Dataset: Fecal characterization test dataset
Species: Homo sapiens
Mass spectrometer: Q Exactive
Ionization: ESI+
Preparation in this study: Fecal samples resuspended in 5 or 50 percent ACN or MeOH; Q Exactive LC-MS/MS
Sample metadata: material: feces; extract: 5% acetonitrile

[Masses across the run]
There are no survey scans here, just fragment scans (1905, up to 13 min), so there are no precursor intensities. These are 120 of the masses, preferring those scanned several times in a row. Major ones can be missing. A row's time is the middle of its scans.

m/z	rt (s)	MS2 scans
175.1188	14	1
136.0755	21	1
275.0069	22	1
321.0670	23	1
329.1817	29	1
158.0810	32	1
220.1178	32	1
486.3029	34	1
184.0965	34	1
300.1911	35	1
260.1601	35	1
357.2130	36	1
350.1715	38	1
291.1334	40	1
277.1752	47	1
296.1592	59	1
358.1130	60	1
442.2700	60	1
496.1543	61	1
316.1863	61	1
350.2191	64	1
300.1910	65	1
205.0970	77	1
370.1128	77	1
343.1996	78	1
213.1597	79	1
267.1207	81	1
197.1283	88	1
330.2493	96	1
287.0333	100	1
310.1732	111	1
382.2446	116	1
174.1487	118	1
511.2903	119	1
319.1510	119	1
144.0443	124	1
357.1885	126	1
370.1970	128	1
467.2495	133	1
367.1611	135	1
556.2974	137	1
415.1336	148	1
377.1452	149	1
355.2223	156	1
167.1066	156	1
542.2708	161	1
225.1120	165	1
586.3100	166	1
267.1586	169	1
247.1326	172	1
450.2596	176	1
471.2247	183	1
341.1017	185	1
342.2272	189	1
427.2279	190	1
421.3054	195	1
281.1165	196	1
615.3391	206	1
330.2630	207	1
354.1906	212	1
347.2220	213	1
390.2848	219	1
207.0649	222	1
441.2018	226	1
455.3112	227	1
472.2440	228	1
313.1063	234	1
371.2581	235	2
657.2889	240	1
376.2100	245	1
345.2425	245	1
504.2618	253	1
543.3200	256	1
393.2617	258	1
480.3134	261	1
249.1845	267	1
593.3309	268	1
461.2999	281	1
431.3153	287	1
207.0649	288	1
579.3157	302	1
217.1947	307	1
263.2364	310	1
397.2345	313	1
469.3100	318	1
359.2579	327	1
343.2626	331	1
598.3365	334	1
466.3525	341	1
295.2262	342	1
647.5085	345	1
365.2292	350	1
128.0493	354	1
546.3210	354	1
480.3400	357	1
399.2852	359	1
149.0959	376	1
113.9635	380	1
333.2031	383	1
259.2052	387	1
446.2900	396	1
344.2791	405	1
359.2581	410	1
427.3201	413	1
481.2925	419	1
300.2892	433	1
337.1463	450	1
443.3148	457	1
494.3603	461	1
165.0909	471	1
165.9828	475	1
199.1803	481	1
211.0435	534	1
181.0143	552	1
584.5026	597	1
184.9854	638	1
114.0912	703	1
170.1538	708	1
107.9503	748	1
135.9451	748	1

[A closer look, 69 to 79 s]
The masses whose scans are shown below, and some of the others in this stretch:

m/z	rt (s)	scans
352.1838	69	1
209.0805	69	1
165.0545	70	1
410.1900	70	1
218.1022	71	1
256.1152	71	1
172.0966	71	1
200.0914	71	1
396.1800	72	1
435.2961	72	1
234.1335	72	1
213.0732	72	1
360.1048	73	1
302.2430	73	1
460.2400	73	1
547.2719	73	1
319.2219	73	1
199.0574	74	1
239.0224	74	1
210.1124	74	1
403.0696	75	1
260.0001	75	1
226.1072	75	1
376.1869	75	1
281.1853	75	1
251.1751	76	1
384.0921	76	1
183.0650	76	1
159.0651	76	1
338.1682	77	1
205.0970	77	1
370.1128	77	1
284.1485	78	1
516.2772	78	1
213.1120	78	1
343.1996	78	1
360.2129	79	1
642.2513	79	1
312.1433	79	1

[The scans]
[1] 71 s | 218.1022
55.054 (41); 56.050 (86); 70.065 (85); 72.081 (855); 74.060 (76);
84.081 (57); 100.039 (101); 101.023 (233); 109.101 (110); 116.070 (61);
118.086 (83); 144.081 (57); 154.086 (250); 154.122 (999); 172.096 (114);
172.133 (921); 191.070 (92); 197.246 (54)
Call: Ion formula C9H16NO5+; adduct and structure open.

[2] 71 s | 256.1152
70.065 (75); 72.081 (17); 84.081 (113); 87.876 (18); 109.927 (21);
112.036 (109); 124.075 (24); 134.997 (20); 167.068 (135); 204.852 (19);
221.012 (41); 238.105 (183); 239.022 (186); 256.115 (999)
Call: Ion C10H19NNaO5+, likely [M+Na]+ of C10H19NO5; structure open. (p = 0.97).
Assigned peaks: 70.065 C4H8N+ | 72.081 C4H10N+ | 84.081 C5H10N+ | 112.036 C3H7NNaO2+ | 124.075 C7H10NO+ | 167.068 C7H12NaO3+ (loss of C3H7NO2) | 238.105 C10H17NNaO4+ (loss of H2O) | 256.115 precursor

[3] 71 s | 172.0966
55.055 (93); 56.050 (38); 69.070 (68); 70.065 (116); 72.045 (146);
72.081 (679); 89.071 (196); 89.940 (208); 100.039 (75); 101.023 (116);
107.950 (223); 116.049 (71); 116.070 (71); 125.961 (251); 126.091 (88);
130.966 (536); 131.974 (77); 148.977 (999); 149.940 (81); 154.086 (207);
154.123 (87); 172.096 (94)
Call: Ion formula C8H14NO3+; adduct and structure open. Possibly formed in the source. Much of the strong signal is not assigned to this ion.

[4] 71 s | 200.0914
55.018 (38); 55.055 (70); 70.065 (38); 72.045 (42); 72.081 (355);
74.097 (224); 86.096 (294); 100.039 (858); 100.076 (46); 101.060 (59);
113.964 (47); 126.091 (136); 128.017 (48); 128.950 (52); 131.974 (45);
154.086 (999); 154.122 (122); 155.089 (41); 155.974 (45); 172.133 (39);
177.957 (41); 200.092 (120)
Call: Ion formula C9H14NO4+; adduct and structure open. (p = 1.00).
Structure candidates, most likely first: 41% 2-(3-carboxypropanoylamino)-3-methylbutanoic acid, CC(C)C(NC(=O)CCC(=O)O)C(=O)O as [M+H-H2O]+ | 3% 2-(2,5-dihydroxypyrrol-1-yl)-3-methylbutanoic acid, CC(C)C(C(=O)O)n1c(O)ccc1O as [M+H]+ | 56% other
Assigned peaks: 55.055 C4H7+ | 72.045 C3H6NO+ | 72.081 C4H10N+ | 86.096 C5H12N+ | 100.039 C4H6NO2+ | 100.076 C5H10NO+ | 101.060 C5H9O2+ (loss of C4H5NO2) | 126.091 C7H12NO+ (loss of C2H2O3) | 154.086 C8H12NO2+ (loss of CH2O2) | 200.092 precursor

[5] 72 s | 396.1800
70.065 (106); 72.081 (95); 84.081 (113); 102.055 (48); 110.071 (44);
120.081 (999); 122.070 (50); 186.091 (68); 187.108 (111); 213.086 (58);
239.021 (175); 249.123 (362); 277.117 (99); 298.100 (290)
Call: Low-mass fragments fit 120.081 C8H10N+, 84.081 C5H10N+, 72.081 C4H10N+, 70.065 C4H8N+. Commonly read as 120.081 (phenylalanine immonium), though other structures fit. No formula scored well. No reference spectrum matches.

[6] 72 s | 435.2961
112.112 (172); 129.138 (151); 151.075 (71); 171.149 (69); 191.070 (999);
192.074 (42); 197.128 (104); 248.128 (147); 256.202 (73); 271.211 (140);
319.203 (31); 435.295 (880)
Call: Best formula C23H38N4O4 as [M+H]+; not identified further.
Assigned peaks: 112.112 C7H14N+ | 129.138 C7H17N2+ | 151.075 C9H11O2+ | 171.149 C9H19N2O+ | 191.070 C11H11O3+ | 197.128 C10H17N2O2+ | 248.128 C14H18NO3+ | 256.202 C13H26N3O2+ | 435.295 precursor

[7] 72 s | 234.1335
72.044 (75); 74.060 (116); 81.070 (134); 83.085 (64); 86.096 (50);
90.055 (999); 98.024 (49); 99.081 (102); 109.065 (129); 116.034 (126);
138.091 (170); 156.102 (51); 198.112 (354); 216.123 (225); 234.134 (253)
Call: Elutes with scan 2, and together they fit one molecule, C10H19NO5, as [M+Na]+ there and [M+H]+ here. So this ion is probably C10H20NO5+.
Assigned peaks: 72.044 C3H6NO+ | 74.060 C3H8NO+ | 81.070 C6H9+ | 83.085 C6H11+ | 86.096 C5H12N+ | 90.055 C3H8NO2+ | 98.024 C4H4NO2+ | 99.081 C6H11O+ | 109.065 C7H9O+ | 116.034 C4H6NO3+ | 138.091 C8H12NO+ | 156.102 C8H14NO2+ (loss of C2H6O3) | 198.112 C10H16NO3+ (loss of 2 H2O) | 216.123 C10H18NO4+ (loss of H2O) | 234.134 precursor

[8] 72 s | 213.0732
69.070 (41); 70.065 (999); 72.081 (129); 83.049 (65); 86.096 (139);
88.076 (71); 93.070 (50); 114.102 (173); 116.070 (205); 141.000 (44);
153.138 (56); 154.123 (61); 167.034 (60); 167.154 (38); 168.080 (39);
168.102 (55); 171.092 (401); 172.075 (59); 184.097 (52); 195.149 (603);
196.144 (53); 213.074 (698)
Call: Low-mass fragments fit 83.049 C5H7O+, 70.065 C4H8N+. Commonly read as 70.065 (proline immonium), though other structures fit. No formula scored well. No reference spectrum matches.

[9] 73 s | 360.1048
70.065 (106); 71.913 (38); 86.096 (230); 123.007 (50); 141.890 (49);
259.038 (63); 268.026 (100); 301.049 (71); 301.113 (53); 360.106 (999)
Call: Low-mass fragments fit 86.096 C5H12N+, 70.065 C4H8N+. Commonly read as 86.096 (leucine or isoleucine immonium), 70.065 (proline immonium), though other structures fit. No formula scored well. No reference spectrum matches.

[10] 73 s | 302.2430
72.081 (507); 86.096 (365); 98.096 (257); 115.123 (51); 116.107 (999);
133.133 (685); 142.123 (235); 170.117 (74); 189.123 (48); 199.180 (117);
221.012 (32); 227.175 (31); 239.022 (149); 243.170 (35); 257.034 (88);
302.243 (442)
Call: Ion C15H32N3O3+, likely [M+H]+ of C15H31N3O3; structure open. (p = 0.86). Likely class: Carboxylic acids and derivatives.
Assigned peaks: 72.081 C4H10N+ | 86.096 C5H12N+ | 98.096 C6H12N+ | 115.123 C6H15N2+ | 116.107 C6H14NO+ | 133.133 C6H17N2O+ | 142.123 C8H16NO+ | 170.117 C9H16NO2+ | 189.123 C8H17N2O3+ | 199.180 C11H23N2O+ | 302.243 precursor

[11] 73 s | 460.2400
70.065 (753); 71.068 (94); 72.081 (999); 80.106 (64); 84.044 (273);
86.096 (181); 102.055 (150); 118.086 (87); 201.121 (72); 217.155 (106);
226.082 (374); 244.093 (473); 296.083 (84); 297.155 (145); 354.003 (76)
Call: Tentative composition C19H34N5O8+. This spectrum alone may not be enough to confirm it. (p = 0.72).
Assigned peaks: 70.065 C4H8N+ | 72.081 C4H10N+ | 84.044 C4H6NO+ | 86.096 C5H12N+ | 102.055 C4H8NO2+ | 118.086 C5H12NO2+ | 217.155 C10H21N2O3+ | 226.082 C9H12N3O4+ | 244.093 C9H14N3O5+ | 296.083 C7H14N5O8+

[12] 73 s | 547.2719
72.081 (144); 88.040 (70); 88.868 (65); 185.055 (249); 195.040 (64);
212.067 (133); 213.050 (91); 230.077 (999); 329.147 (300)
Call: Low-mass fragments fit 88.040 C3H6NO2+, 72.081 C4H10N+. No formula scored well. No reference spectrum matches.

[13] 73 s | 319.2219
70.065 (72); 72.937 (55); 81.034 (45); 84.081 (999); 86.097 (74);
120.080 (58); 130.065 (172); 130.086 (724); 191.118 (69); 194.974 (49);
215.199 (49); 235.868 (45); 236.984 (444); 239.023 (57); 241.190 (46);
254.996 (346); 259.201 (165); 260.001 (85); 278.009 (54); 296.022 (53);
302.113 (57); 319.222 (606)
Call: Tentative composition C15H31N2O5+. (p = 0.52).
Structure candidates for C15H30N2O5 [M+H]+, most likely first: 23% Pegvaliase, COCCOCCCCCC(=O)NCCCCC(N)C(=O)O | 77% other
Assigned peaks: 70.065 C4H8N+ | 81.034 C5H5O+ | 84.081 C5H10N+ | 86.097 C5H12N+ | 120.080 C8H10N+ | 130.065 C9H8N+ | 130.086 C6H12NO2+ | 241.190 C13H25N2O2+ (loss of C2H6O3) | 259.201 C13H27N2O3+ (loss of C2H4O2) | 319.222 precursor

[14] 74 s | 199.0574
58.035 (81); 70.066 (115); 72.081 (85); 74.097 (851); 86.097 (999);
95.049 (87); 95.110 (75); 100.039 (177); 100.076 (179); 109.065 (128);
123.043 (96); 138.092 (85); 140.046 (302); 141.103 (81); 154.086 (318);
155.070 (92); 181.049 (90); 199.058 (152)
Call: No formula scored well. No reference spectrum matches.

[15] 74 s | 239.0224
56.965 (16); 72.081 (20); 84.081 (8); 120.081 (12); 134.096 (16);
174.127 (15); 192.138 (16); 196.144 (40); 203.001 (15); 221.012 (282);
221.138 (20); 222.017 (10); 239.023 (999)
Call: Losses from the precursor: H2O to 221.012. Tentative formulas, best first: C7H13O5P2+, score 0.10. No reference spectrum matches.

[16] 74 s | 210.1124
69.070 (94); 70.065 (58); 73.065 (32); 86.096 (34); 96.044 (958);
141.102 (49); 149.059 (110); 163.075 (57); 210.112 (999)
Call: Tentative composition C11H16NO3+. (p = 0.58).
Structure candidates for C11H15NO3 [M+H]+, most likely first: 11% 6-(4-oxo-1-pyridinyl)hexanoic acid, O=C(O)CCCCCn1ccc(=O)cc1 | 5% 6-pyridin-3-yloxyhexanoic acid, O=C(O)CCCCCOc1cccnc1 | 84% other
Assigned peaks: 69.070 C5H9+ | 70.065 C4H8N+ | 96.044 C5H6NO+ | 149.059 C9H9O2+ (loss of C2H7NO) | 163.075 C10H11O2+ (loss of CH5NO) | 210.112 precursor

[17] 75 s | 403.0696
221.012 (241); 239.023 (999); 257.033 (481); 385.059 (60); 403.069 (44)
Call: Tentative formulas, best first: C17H15N4O6S+, score 0.43. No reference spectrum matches.

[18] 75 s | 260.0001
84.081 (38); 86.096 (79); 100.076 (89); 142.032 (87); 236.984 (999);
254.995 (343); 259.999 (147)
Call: No formula scored well. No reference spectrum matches.

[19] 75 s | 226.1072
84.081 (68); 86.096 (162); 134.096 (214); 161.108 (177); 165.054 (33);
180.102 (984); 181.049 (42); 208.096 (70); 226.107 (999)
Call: Ion C11H16NO4+, likely [M+H]+ of C11H15NO4; structure open. (p = 0.95).
Assigned peaks: 84.081 C5H10N+ | 86.096 C5H12N+ | 134.096 C9H12N+ (loss of C2H4O4) | 180.102 C10H14NO2+ (loss of CH2O2) | 181.049 C9H9O4+ (loss of C2H7N) | 208.096 C11H14NO3+ (loss of H2O) | 226.107 precursor

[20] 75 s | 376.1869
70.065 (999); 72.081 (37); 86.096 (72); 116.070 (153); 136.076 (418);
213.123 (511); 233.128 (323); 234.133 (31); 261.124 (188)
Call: Likely Tyr-Pro-Pro, NC(Cc1ccc(O)cc1)C(=O)N1CCCC1C(=O)N1CCCC1C(=O)O or a close isomer (C19H25N3O5, [M+H]+). (p = 0.75). Likely class: Polypeptides.
Assigned peaks: 70.065 C4H8N+ | 86.096 C5H12N+ | 116.070 C5H10NO2+ | 136.076 C8H10NO+ | 213.123 C10H17N2O3+ | 233.128 C13H17N2O2+ | 261.124 C14H17N2O3+

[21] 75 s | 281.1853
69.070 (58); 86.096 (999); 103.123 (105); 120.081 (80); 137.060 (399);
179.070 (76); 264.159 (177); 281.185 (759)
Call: Ion C15H25N2O3+, likely [M+H]+ of C15H24N2O3; structure open. (p = 0.97).
Structure candidates for C15H24N2O3 [M+H]+, most likely first: 21% COc1cc(CCC(=O)NCCCCCN)ccc1O (in silico) | 79% other
Assigned peaks: 69.070 C5H9+ | 86.096 C5H12N+ | 103.123 C5H15N2+ | 120.081 C8H10N+ | 137.060 C8H9O2+ | 179.070 C10H11O3+ | 264.159 C15H22NO3+ (loss of NH3) | 281.185 precursor

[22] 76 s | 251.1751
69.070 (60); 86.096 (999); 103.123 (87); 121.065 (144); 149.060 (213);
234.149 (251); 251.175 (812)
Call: Ion C14H23N2O2+, likely [M+H]+ of C14H22N2O2; structure open. (p = 0.96).
Structure candidates for C14H22N2O2 [M+H]+, most likely first: 14% NCCCCCNC(=O)CCc1ccccc1O (in silico) | 7% NCCCCCNC(=O)CCc1ccc(O)cc1 (in silico) | 79% other
Assigned peaks: 69.070 C5H9+ | 86.096 C5H12N+ | 103.123 C5H15N2+ | 121.065 C8H9O+ | 149.060 C9H9O2+ | 234.149 C14H20NO2+ (loss of NH3) | 251.175 precursor

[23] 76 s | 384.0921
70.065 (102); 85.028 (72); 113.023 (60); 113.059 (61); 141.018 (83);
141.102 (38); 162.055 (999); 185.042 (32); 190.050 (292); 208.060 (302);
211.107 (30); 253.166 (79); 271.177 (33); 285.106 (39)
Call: Ion C16H18NO10+, likely [M+H]+ of C16H17NO10; structure open. (p = 0.96). Likely class: Organooxygen compounds.
Assigned peaks: 70.065 C4H8N+ | 85.028 C4H5O2+ | 113.023 C5H5O3+ | 113.059 C6H9O2+ | 141.018 C6H5O4+ | 162.055 C9H8NO2+ | 190.050 C10H8NO3+ | 208.060 C10H10NO4+

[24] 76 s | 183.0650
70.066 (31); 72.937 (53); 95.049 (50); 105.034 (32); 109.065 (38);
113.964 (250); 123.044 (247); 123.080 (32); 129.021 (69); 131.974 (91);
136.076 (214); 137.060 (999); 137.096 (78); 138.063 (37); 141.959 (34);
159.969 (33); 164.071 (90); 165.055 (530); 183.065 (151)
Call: Tentatively 3,5-Dihydroxyphenylpropionoic acid, O=C(O)CCc1cc(O)cc(O)c1 (C9H10O4, [M+H]+). (p = 0.59).
Structure candidates for C9H10O4 [M+H]+, most likely first: 59% 3,5-Dihydroxyphenylpropionoic acid, O=C(O)CCc1cc(O)cc(O)c1 | 41% other
Assigned peaks: 95.049 C6H7O+ (loss of C3H4O3) | 123.044 C7H7O2+ (loss of C2H4O2) | 137.060 C8H9O2+ (loss of CH2O2) | 165.055 C9H9O3+ (loss of H2O) | 183.065 precursor

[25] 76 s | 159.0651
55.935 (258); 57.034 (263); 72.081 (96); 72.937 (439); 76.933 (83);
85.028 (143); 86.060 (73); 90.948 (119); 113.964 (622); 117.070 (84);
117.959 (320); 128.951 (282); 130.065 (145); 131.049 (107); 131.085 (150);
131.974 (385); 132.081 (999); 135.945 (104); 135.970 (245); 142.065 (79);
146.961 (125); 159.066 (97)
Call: Tentative composition C7H11O4+. This spectrum alone may not be enough to confirm it. Much of the strong signal is not assigned to this ion.

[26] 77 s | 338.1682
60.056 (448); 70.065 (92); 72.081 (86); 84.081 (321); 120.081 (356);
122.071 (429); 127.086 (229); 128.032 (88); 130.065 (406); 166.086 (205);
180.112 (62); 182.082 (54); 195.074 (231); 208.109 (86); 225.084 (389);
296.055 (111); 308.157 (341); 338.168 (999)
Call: Ion C14H25N3NaO5+, likely [M+Na]+ of C14H25N3O5; structure open. (p = 0.86).
Assigned peaks: 70.065 C4H8N+ | 72.081 C4H10N+ | 84.081 C5H10N+ | 120.081 C8H10N+ | 122.071 C6H8N3+ | 127.086 C6H11N2O+ | 128.032 C3H7NNaO3+ | 130.065 C9H8N+ | 166.086 C9H12NO2+ | 180.112 C9H14N3O+ | 195.074 C7H12N2NaO3+ | 225.084 C8H14N2NaO4+ | 308.157 C13H23N3NaO4+ (loss of CH2O) | 338.168 precursor

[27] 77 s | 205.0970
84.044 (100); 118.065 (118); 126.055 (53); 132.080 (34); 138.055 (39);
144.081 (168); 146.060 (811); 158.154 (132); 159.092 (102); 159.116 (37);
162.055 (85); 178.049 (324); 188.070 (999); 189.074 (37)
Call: Likely Tryptophan, NC(Cc1c[nH]c2ccccc12)C(=O)O (C11H12N2O2, [M+H]+). (p = 0.81). Likely class: Indoles and derivatives.
Structure candidates for C11H12N2O2 [M+H]+, most likely first: 81% Tryptophan, NC(Cc1c[nH]c2ccccc12)C(=O)O | 19% other
Assigned peaks: 84.044 C4H6NO+ | 118.065 C8H8N+ (piece *c1c[nH]c2ccccc12) | 126.055 C6H8NO2+ (loss of C5H5N) | 144.081 C10H10N+ (loss of CH3NO2) | 146.060 C9H8NO+ (loss of C2H5NO) | 159.092 C10H11N2+ tryptophan immonium | 162.055 C9H8NO2+ (loss of C2H5N) | 188.070 C11H10NO2+ (loss of NH3)

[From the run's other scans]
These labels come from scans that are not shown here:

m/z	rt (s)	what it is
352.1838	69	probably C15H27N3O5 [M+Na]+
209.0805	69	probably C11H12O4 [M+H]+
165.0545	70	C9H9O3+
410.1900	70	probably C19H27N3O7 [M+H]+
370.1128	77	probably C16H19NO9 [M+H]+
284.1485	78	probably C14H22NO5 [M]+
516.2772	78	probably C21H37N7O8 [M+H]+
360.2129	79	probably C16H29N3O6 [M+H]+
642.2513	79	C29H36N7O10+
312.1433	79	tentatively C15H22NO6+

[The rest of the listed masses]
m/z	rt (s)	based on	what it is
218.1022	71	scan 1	probably C9H16NO5+
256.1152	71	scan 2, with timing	probably [M+Na]+ of the molecule that gives 234.1335 (C10H19NO5)
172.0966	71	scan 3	probably C8H14NO3+ (the spectrum may be mixed)
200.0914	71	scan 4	C9H14NO4+
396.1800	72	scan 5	unlabelled
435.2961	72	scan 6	probably C23H38N4O4 [M+H]+
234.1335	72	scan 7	probably C10H19NO5 [M+H]+
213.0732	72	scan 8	unlabelled
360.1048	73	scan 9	unlabelled
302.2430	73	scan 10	probably C15H31N3O3 [M+H]+
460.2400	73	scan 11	tentatively C19H34N5O8+
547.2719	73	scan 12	unlabelled
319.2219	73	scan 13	tentatively C15H31N2O5+
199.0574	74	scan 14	unlabelled
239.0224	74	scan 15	unlabelled
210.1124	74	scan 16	tentatively C11H16NO3+
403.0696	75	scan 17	unlabelled
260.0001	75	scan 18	unlabelled
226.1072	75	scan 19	probably C11H15NO4 [M+H]+
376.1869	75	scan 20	likely Tyr-Pro-Pro or an isomer, C19H25N3O5 [M+H]+
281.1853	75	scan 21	probably C15H24N2O3 [M+H]+
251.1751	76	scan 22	probably C14H22N2O2 [M+H]+
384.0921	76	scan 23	probably C16H17NO10 [M+H]+
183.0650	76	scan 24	tentatively 3,5-Dihydroxyphenylpropionoic acid, C9H10O4 [M+H]+
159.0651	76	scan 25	tentatively C7H11O4+ (the spectrum may be mixed)
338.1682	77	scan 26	probably C14H25N3O5 [M+Na]+
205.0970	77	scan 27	likely Tryptophan, C11H12N2O2 [M+H]+
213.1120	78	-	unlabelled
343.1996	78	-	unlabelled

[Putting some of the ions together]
- At 72 s, 2 masses probably come from one molecule, C10H19NO5: 234.1335 [M+H]+ and 256.1152 [M+Na]+.